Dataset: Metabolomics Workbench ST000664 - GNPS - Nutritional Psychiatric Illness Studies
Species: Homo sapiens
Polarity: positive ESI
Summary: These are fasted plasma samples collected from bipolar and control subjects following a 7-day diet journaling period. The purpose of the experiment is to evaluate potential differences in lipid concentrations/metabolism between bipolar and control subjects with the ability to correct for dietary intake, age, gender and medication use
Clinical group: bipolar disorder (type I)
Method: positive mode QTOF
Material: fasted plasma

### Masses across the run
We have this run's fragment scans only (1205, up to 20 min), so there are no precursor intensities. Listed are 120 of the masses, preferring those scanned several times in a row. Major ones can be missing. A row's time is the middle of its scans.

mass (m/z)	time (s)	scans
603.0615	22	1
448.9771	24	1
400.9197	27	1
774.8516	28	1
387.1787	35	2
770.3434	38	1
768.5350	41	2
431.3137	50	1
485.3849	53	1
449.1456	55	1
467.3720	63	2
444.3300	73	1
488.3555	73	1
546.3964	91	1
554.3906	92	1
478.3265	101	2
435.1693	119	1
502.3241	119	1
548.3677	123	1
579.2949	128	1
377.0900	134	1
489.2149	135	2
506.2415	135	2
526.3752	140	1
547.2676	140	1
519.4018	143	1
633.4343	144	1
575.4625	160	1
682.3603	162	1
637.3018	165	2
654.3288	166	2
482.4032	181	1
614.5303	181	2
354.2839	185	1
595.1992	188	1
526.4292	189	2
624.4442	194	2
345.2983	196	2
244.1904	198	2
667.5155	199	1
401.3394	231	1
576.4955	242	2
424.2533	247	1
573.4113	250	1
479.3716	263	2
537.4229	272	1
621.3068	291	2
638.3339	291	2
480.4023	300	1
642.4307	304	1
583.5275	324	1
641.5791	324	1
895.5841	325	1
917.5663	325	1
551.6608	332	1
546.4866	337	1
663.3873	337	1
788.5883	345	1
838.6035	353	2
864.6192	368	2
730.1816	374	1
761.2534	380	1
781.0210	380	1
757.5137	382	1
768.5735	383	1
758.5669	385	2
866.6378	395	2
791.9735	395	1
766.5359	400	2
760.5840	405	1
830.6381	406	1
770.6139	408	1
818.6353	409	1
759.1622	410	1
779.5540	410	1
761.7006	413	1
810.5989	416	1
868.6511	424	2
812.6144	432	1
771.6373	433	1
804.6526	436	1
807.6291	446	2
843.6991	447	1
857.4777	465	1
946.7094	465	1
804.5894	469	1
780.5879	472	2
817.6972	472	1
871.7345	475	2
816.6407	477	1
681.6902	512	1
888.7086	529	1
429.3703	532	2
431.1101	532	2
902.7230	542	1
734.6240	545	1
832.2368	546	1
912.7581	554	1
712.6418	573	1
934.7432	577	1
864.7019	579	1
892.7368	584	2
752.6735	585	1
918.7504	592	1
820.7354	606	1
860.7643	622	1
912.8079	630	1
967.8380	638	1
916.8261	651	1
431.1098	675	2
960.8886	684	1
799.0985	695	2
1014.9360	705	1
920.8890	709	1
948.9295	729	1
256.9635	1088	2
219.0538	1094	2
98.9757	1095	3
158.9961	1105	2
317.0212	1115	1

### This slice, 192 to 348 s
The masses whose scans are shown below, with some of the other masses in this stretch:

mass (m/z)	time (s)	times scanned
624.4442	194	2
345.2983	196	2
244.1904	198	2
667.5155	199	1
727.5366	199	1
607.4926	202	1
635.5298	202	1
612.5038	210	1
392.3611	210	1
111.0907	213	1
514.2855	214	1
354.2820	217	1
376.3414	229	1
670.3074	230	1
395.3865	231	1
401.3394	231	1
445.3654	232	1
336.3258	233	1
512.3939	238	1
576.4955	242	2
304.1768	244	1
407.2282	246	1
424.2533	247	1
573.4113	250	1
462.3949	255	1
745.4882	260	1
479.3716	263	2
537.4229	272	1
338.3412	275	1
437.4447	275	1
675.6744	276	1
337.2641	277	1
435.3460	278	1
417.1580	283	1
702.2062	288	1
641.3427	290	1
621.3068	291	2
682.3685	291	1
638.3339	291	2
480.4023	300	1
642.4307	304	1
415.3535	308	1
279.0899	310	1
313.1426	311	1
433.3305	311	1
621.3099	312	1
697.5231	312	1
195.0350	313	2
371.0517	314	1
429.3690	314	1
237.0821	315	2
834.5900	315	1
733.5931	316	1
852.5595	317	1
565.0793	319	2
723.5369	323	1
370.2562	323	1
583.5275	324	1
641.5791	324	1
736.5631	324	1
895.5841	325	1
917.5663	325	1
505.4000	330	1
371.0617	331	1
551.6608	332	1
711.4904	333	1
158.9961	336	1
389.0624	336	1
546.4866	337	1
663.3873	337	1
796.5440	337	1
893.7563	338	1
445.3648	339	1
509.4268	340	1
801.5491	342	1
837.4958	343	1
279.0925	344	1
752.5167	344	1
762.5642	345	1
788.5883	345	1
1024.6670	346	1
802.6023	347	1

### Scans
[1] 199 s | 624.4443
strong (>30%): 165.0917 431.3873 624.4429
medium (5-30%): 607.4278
Likely formula C35H58O8 ([M+NH4]+, ion C35H62NO8+). Estimated probability 1.00.
Candidates for C35H58O8 [M+NH4]+, with the chance of each: 23% Cc1c(C)c2c(c(C)c1OC1OC(C(=O)O)C(O)C(O)C1O)CCC(C)(CCCC(C)CCCC(C)CCCC(C)C)O2 (in silico) | 77% other
Peak assignments: 165.0917 C10H13O2+ | 431.3873 C29H51O2+ | 624.4429 precursor

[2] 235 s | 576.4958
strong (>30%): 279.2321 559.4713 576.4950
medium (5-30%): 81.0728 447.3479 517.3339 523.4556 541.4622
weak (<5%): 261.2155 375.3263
Likely formula C36H62O4 ([M+NH4]+, ion C36H66NO4+). Estimated probability 0.95.
Peak assignments: 279.2321 C18H31O2+ | 375.3263 C25H43O2+ | 447.3479 C28H47O4+ | 541.4622 C36H61O3+ (H2O + NH3 lost) | 559.4713 C36H63O4+ (NH3 lost) | 576.4950 precursor

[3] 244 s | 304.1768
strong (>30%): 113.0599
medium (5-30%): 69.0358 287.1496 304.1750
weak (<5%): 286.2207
[M+NH4]+ of C14H22O6, probably C=C(C)C(=O)OCCOCCOCCOC(=O)C(=C)C. Estimated probability 0.79.
Candidates for C14H22O6 [M+NH4]+, with the chance of each: 79% C=C(C)C(=O)OCCOCCOCCOC(=O)C(=C)C | 21% other
Peak assignments: 113.0599 C6H9O2+ (*CCOC(=O)C(=C)C) | 287.1496 C14H23O6+ (NH3 lost) | 304.1750 precursor

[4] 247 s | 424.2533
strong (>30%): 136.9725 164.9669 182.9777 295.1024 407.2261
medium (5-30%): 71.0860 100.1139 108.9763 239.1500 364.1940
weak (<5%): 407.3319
Likely formula C20H38O4S2 ([M+NH4]+, ion C20H42NO4S2+). Estimated probability 0.95.
Candidates for C20H38O4S2 [M+NH4]+, with the chance of each: 29% CCCCC(CC)COC(=O)CSSCC(=O)OCC(CC)CCCC | 14% CC(C)CCCCCOC(=O)CSSCC(=O)OCCCCCC(C)C | 7% octyl 2-[(2-octoxy-2-oxoethyl)disulfanyl]acetate, CCCCCCCCOC(=O)CSSCC(=O)OCCCCCCCC | 4% CCCCC(C)CCOC(=O)CSSCC(=O)OCCC(C)CCCC | 3% CC(C)CCC(C)COC(=O)CSSCC(=O)OCC(C)CCC(C)C | 43% other
Peak assignments: 71.0860 C5H11+ | 136.9725 C3H5O2S2+ | 164.9669 C4H5O3S2+ | 182.9777 C4H7O4S2+ | 295.1024 C12H23O4S2+ | 407.2261 C20H39O4S2+ (NH3 lost)

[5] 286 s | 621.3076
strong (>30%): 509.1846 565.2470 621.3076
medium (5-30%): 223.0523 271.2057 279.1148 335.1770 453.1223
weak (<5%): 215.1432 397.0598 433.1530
Likely formula C33H50O7P2 ([M+H]+, ion C33H51O7P2+). Estimated probability 0.95.
Peak assignments: 215.1432 C15H19O+ | 223.0523 C11H12O3P+ | 271.2057 C19H27O+ | 279.1148 C15H20O3P+ | 397.0598 C17H19O7P2+ | 433.1530 C19H31O7P2+ | 453.1223 C21H27O7P2+ | 509.1846 C25H35O7P2+ | 565.2470 C29H43O7P2+ (C4H8 lost) | 621.3076 precursor

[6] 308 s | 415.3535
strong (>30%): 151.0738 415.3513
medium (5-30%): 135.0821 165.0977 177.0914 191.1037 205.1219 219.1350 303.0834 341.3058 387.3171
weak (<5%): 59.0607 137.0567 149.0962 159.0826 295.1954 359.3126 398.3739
Fragments with one fitting formula: 59.0607 C2H7N2+.

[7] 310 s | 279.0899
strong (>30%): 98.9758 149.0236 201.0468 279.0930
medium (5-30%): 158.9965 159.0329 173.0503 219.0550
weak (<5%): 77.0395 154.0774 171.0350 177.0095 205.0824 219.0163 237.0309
Triphenylphosphine oxide, O=P(c1ccccc1)(c1ccccc1)c1ccccc1 or a close isomer (C18H15OP, [M+H]+).

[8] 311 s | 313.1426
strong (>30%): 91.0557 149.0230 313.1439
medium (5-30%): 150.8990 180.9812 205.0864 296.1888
Likely Benzyl butyl phthalate, CCCCOC(=O)c1ccccc1C(=O)OCc1ccccc1 or a close isomer (C19H20O4, [M+H]+). This scan alone may not settle the call. Estimated probability 0.84.
Peak assignments: 149.0230 C8H5O3+ | 205.0864 C12H13O3+ | 313.1439 precursor

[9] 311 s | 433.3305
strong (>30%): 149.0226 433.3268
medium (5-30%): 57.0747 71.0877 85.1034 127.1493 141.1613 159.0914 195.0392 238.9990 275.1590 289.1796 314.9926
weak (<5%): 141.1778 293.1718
Fragments with one fitting formula: 159.0914 C10H11N2+, 127.1493 C9H19+.

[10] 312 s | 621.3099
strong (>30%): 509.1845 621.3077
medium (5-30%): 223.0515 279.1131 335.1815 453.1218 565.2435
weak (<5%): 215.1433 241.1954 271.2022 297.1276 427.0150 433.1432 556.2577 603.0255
Likely formula C33H50O7P2 ([M+H]+, ion C33H51O7P2+). Estimated probability 0.92.
Peak assignments: 215.1433 C15H19O+ | 223.0515 C11H12O3P+ | 241.1954 C18H25+ | 297.1276 C22H17O+ | 335.1815 C26H23+ | 453.1218 C21H27O7P2+ | 509.1845 C25H35O7P2+ | 621.3077 precursor

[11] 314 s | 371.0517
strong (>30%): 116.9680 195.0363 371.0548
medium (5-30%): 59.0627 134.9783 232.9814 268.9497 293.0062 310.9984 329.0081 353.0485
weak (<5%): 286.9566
Likely metal adduct ion. This scan alone may not settle the call. Estimated probability 0.74.

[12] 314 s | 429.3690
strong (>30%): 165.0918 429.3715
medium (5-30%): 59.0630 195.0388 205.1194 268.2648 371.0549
Tentative composition C29H49O2+. This scan alone may not settle the call. Estimated probability 0.89.
Peak assignments: 165.0918 C10H13O2+ | 429.3715 precursor

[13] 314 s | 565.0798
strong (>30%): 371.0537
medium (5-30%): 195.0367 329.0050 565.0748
Candidate ion formulas, none certain: C16H27N2O16P2+, score 0.20.

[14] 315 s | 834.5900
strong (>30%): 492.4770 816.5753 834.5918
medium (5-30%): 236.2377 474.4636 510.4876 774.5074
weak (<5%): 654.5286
Ion formula C44H84NO13+; adduct and structure open. Estimated probability 0.99.
Peak assignments: 236.2377 C16H30N+ | 492.4770 C32H62NO2+ | 510.4876 C32H64NO3+ | 654.5286 C38H72NO7+ | 834.5918 precursor

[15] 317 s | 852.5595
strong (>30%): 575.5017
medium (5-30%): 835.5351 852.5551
Tentatively the lipid PI 34:2 (C43H79O13P, [M+NH4]+). Estimated probability 0.53.
Peak assignments: 575.5017 C37H67O4+ | 835.5351 C43H80O13P+ (NH3 lost) | 852.5551 precursor

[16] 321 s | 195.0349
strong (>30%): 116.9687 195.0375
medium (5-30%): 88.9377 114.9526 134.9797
Likely inorganic or metal-containing ion. Estimated probability 0.80.

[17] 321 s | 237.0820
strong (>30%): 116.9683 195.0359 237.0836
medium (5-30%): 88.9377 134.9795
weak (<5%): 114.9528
Likely inorganic or metal-containing ion. Estimated probability 0.93.

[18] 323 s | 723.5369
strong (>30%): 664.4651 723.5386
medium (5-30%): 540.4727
Tentatively the lipid SM 34:2;O2 (C39H77N2O6P, [M+Na]+). Estimated probability 0.55.
Peak assignments: 664.4651 C36H68NNaO6P+ (C3H9N lost) | 723.5386 precursor

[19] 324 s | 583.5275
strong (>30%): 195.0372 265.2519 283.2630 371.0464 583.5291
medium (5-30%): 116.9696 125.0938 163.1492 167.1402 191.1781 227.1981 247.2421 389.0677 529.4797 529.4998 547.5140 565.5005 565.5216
Likely formula C36H70O5 ([M+H]+, ion C36H71O5+). Estimated probability 0.79.
Candidates for C36H70O5 [M+H]+, with the chance of each: 34% 12-(12-hydroxyoctadecanoyloxy)octadecanoic acid, CCCCCCC(O)CCCCCCCCCCC(=O)OC(CCCCCC)CCCCCCCCCCC(=O)O | 18% 12-(7-hydroxyoctadecanoyloxy)octadecanoic acid, CCCCCCCCCCCC(O)CCCCCC(=O)OC(CCCCCC)CCCCCCCCCCC(=O)O | 8% 4-(12-hydroxyoctadecanoyloxy)octadecanoic acid, CCCCCCCCCCCCCCC(CCC(=O)O)OC(=O)CCCCCCCCCCC(O)CCCCCC | 40% other
Peak assignments: 163.1492 C12H19+ | 247.2421 C18H31+ | 265.2519 C18H33O+ | 283.2630 C18H35O2+ | 529.4797 C32H65O5+ (C4H6 lost) | 529.4998 C36H65O2+ (3 H2O lost) | 565.5216 C36H69O4+ (H2O lost) | 583.5291 precursor

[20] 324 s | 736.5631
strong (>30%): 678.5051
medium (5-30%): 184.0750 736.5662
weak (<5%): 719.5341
Tentative composition C44H71N7NaO+. This scan alone may not settle the call. Estimated probability 0.71.
Peak assignments: 184.0750 C12H10NO+ | 678.5051 C42H65N5NaO+ (C2H6N2 lost) | 719.5341 C44H68N6NaO+ (NH3 lost) | 736.5662 precursor

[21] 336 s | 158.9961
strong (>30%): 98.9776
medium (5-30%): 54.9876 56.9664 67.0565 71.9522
Likely inorganic or metal-containing ion. Estimated probability 0.80.

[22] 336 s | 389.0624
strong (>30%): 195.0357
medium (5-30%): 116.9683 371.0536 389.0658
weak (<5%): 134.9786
The ion at 195.0357 would be the monomer if this is a proton-bound dimer. Losses from the precursor: H2O to 371.0536.

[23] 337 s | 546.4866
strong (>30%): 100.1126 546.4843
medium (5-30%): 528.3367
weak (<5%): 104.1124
Candidate ion formulas, none certain: C35H64NO3+, score 0.52. Top candidate: [M+H]+ of C35H63NO3. Fragments with one fitting formula: 100.1126 C6H14N+.

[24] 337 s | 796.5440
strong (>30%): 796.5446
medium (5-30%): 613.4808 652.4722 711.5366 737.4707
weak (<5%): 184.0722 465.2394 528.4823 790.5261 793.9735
Ion formula C42H80NNaO9P+; adduct and structure open. Estimated probability 0.96. Class: Glycerophospholipids.
Peak assignments: 465.2394 C23H39NaO6P+ | 737.4707 C39H71NaO9P+ (C3H9N lost) | 796.5446 precursor

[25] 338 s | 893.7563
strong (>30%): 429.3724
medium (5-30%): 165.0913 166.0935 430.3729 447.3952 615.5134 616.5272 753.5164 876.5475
Tentative composition C58H101O6+. This scan alone may not settle the call. Estimated probability 0.74.
Peak assignments: 165.0913 C10H13O2+ | 429.3724 C29H49O2+

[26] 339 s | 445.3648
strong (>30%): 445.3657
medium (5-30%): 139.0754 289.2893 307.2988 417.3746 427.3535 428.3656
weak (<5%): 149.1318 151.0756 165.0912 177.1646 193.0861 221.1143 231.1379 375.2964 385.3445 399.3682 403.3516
Tentative composition C29H49O3+. Estimated probability 0.75.
Candidates for C29H48O3 [M+H]+, with the chance of each: 7% Cc1c(C)c2c(c(C)c1O)CC(=O)C(C)(CCCC(C)CCCC(C)CCCC(C)C)O2 | 6% Cc1c(C)c2c(c(C=O)c1O)CCC(C)(CCCC(C)CCCC(C)CCCC(C)C)O2 | 4% Cc1c(C)c2c(c(C)c1O)C(=O)CC(C)(CCCC(C)CCCC(C)CCCC(C)C)O2 | 83% other
Peak assignments: 139.0754 C8H11O2+ | 149.1318 C11H17+ | 151.0756 C9H11O2+ | 165.0912 C10H13O2+ | 177.1646 C13H21+ | 193.0861 C11H13O3+ | 231.1379 C15H19O2+ | 289.2893 C21H37+ | 307.2988 C21H39O+ | 385.3445 C27H45O+ (C2H4O2 lost) | 417.3746 C28H49O2+ (CO lost) | 428.3656 C29H48O2+• | 445.3657 precursor

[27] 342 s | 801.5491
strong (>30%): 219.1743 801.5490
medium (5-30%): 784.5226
Tentatively Irganox 3114, CC(C)(C)c1cc(Cn2c(=O)n(Cc3cc(C(C)(C)C)c(O)c(C(C)(C)C)c3)c(=O)n(Cc3cc(C(C)(C)C)c(O)c(C(C)(C)C)c3)c2=O)cc(C(C)(C)C)c1O (C48H69N3O6, [M+NH4]+). Estimated probability 0.65.
Candidates for C48H69N3O6 [M+NH4]+, with the chance of each: 65% Irganox 3114, CC(C)(C)c1cc(Cn2c(=O)n(Cc3cc(C(C)(C)C)c(O)c(C(C)(C)C)c3)c(=O)n(Cc3cc(C(C)(C)C)c(O)c(C(C)(C)C)c3)c2=O)cc(C(C)(C)C)c1O | 35% other
Peak assignments: 219.1743 C15H23O+ | 784.5226 C48H70N3O6+ (NH3 lost) | 801.5490 precursor

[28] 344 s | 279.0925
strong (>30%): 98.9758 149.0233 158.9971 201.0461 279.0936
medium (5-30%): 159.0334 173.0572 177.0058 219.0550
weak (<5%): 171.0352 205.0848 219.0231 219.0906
Triphenylphosphine oxide, O=P(c1ccccc1)(c1ccccc1)c1ccccc1 or a close isomer (C18H15OP, [M+H]+).

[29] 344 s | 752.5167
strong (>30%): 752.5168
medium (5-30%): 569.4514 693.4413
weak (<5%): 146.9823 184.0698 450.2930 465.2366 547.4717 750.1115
Ion formula C40H76NNaO8P+; adduct and structure open. Estimated probability 0.99. Class: Glycerophospholipids.
Peak assignments: 146.9823 C2H5NaO4P+ | 450.2930 C20H46NNaO6P+ | 465.2366 C23H39NaO6P+ | 752.5168 precursor

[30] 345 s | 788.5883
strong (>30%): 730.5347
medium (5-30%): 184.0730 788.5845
Tentative composition C42H83N3O8P+. Estimated probability 0.58.
Candidates for C42H82N3O8P [M+H]+, with the chance of each: 14% CCCCCCCCCCCCCCCC(=O)OCC(COP(=O)([O-])OCC[N+](C)(C)C)OC(=O)CCCCCCCCCCCCC1(CCCC)N=N1 | 5% CCCCCCCCCCCCCCCCCC(=O)OCC(COP(=O)([O-])OCC[N+](C)(C)C)OC(=O)CCCCCCCCCCC1(CCCC)N=N1 | 3% CCCCCCCCCCCCCCCCCC(=O)OCC(COP(=O)([O-])OCC[N+](C)(C)C)OC(=O)CCCCC1(CCCCCCCCCC)N=N1 | 78% other
Peak assignments: 730.5347 C40H77NO8P+ (C2H6N2 lost) | 788.5845 precursor

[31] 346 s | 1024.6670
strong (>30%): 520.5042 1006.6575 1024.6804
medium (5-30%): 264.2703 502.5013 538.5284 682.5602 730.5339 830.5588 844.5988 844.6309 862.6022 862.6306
Ion formula C52H98NO18+; adduct and structure open.

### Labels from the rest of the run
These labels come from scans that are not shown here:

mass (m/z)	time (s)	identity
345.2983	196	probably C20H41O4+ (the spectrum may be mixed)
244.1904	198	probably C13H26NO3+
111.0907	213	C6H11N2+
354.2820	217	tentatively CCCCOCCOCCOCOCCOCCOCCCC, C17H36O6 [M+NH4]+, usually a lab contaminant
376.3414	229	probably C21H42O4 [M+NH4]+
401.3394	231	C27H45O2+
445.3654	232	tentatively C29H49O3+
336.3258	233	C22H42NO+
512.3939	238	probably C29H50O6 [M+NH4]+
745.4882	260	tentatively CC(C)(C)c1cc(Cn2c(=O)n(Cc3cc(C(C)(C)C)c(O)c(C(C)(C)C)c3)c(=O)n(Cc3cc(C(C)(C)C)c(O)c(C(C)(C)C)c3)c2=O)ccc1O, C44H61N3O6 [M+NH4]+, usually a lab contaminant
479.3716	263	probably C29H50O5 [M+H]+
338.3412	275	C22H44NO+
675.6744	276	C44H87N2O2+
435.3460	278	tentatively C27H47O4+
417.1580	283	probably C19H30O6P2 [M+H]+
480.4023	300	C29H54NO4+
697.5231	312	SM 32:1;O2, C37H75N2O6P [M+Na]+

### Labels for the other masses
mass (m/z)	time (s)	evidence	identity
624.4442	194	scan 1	probably C35H58O8 [M+NH4]+
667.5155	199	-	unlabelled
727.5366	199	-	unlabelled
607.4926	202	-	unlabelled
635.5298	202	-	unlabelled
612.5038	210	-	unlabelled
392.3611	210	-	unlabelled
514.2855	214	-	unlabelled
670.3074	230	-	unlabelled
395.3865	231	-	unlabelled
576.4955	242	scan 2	probably C36H62O4 [M+NH4]+
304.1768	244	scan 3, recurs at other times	likely C=C(C)C(=O)OCCOCCOCCOC(=O)C(=C)C, C14H22O6 [M+NH4]+, usually a lab contaminant (perhaps background, or a peak's tail)
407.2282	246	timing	probably [M+H]+ of the molecule that gives 424.2533 (C20H38O4S2)
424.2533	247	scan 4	probably C20H38O4S2 [M+NH4]+
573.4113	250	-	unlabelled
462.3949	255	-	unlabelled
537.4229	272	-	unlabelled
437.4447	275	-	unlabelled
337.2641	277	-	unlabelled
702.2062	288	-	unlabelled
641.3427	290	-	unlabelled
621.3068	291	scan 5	probably C33H50O7P2 [M+H]+
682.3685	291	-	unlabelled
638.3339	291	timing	probably [M+NH4]+ of the molecule that gives 621.3068 (C33H50O7P2)
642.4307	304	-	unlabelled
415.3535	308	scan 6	unlabelled
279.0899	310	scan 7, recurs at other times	likely Triphenylphosphine oxide or an isomer, C18H15OP [M+H]+, usually a lab contaminant (perhaps background, or a peak's tail)
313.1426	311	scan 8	likely Benzyl butyl phthalate or an isomer, C19H20O4 [M+H]+, usually a lab contaminant
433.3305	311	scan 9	unlabelled
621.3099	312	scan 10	probably C33H50O7P2 [M+H]+
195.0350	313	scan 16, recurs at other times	probably an inorganic or metal-containing ion (perhaps background, or a peak's tail)
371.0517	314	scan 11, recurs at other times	probably a metal adduct ion (perhaps background, or a peak's tail)
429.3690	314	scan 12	tentatively C29H49O2+
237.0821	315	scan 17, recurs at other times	probably an inorganic or metal-containing ion (perhaps background, or a peak's tail)
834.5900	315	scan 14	C44H84NO13+
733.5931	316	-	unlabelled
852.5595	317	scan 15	tentatively PI 34:2, C43H79O13P [M+NH4]+
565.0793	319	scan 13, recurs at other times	unlabelled (perhaps background, or a peak's tail)
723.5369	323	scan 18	tentatively SM 34:2;O2, C39H77N2O6P [M+Na]+
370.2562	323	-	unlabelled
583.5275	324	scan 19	probably C36H70O5 [M+H]+
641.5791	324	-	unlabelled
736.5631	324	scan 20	tentatively C44H71N7NaO+
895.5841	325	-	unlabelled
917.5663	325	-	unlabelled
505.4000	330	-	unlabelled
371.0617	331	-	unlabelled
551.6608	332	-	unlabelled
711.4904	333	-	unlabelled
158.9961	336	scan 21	probably an inorganic or metal-containing ion
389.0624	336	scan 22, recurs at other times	unlabelled (perhaps background, or a peak's tail)
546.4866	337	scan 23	unlabelled
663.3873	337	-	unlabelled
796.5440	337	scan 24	C42H80NNaO9P+
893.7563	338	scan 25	tentatively C58H101O6+
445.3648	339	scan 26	tentatively C29H49O3+
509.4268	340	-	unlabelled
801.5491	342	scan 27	tentatively Irganox 3114, C48H69N3O6 [M+NH4]+, usually a lab contaminant
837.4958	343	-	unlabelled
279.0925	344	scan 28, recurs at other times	likely Triphenylphosphine oxide or an isomer, C18H15OP [M+H]+, usually a lab contaminant (perhaps background, or a peak's tail)
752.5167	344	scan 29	C40H76NNaO8P+
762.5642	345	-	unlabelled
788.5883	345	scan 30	tentatively C42H83N3O8P+
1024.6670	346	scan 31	probably C52H98NO18+
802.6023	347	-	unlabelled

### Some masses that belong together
- At 247 s, 2 masses probably come from one molecule, C20H38O4S2: 424.2533 [M+NH4]+ and 407.2282 [M+H]+.
- At 291 s, 2 masses probably come from one molecule, C33H50O7P2: 621.3068 [M+H]+ and 638.3339 [M+NH4]+.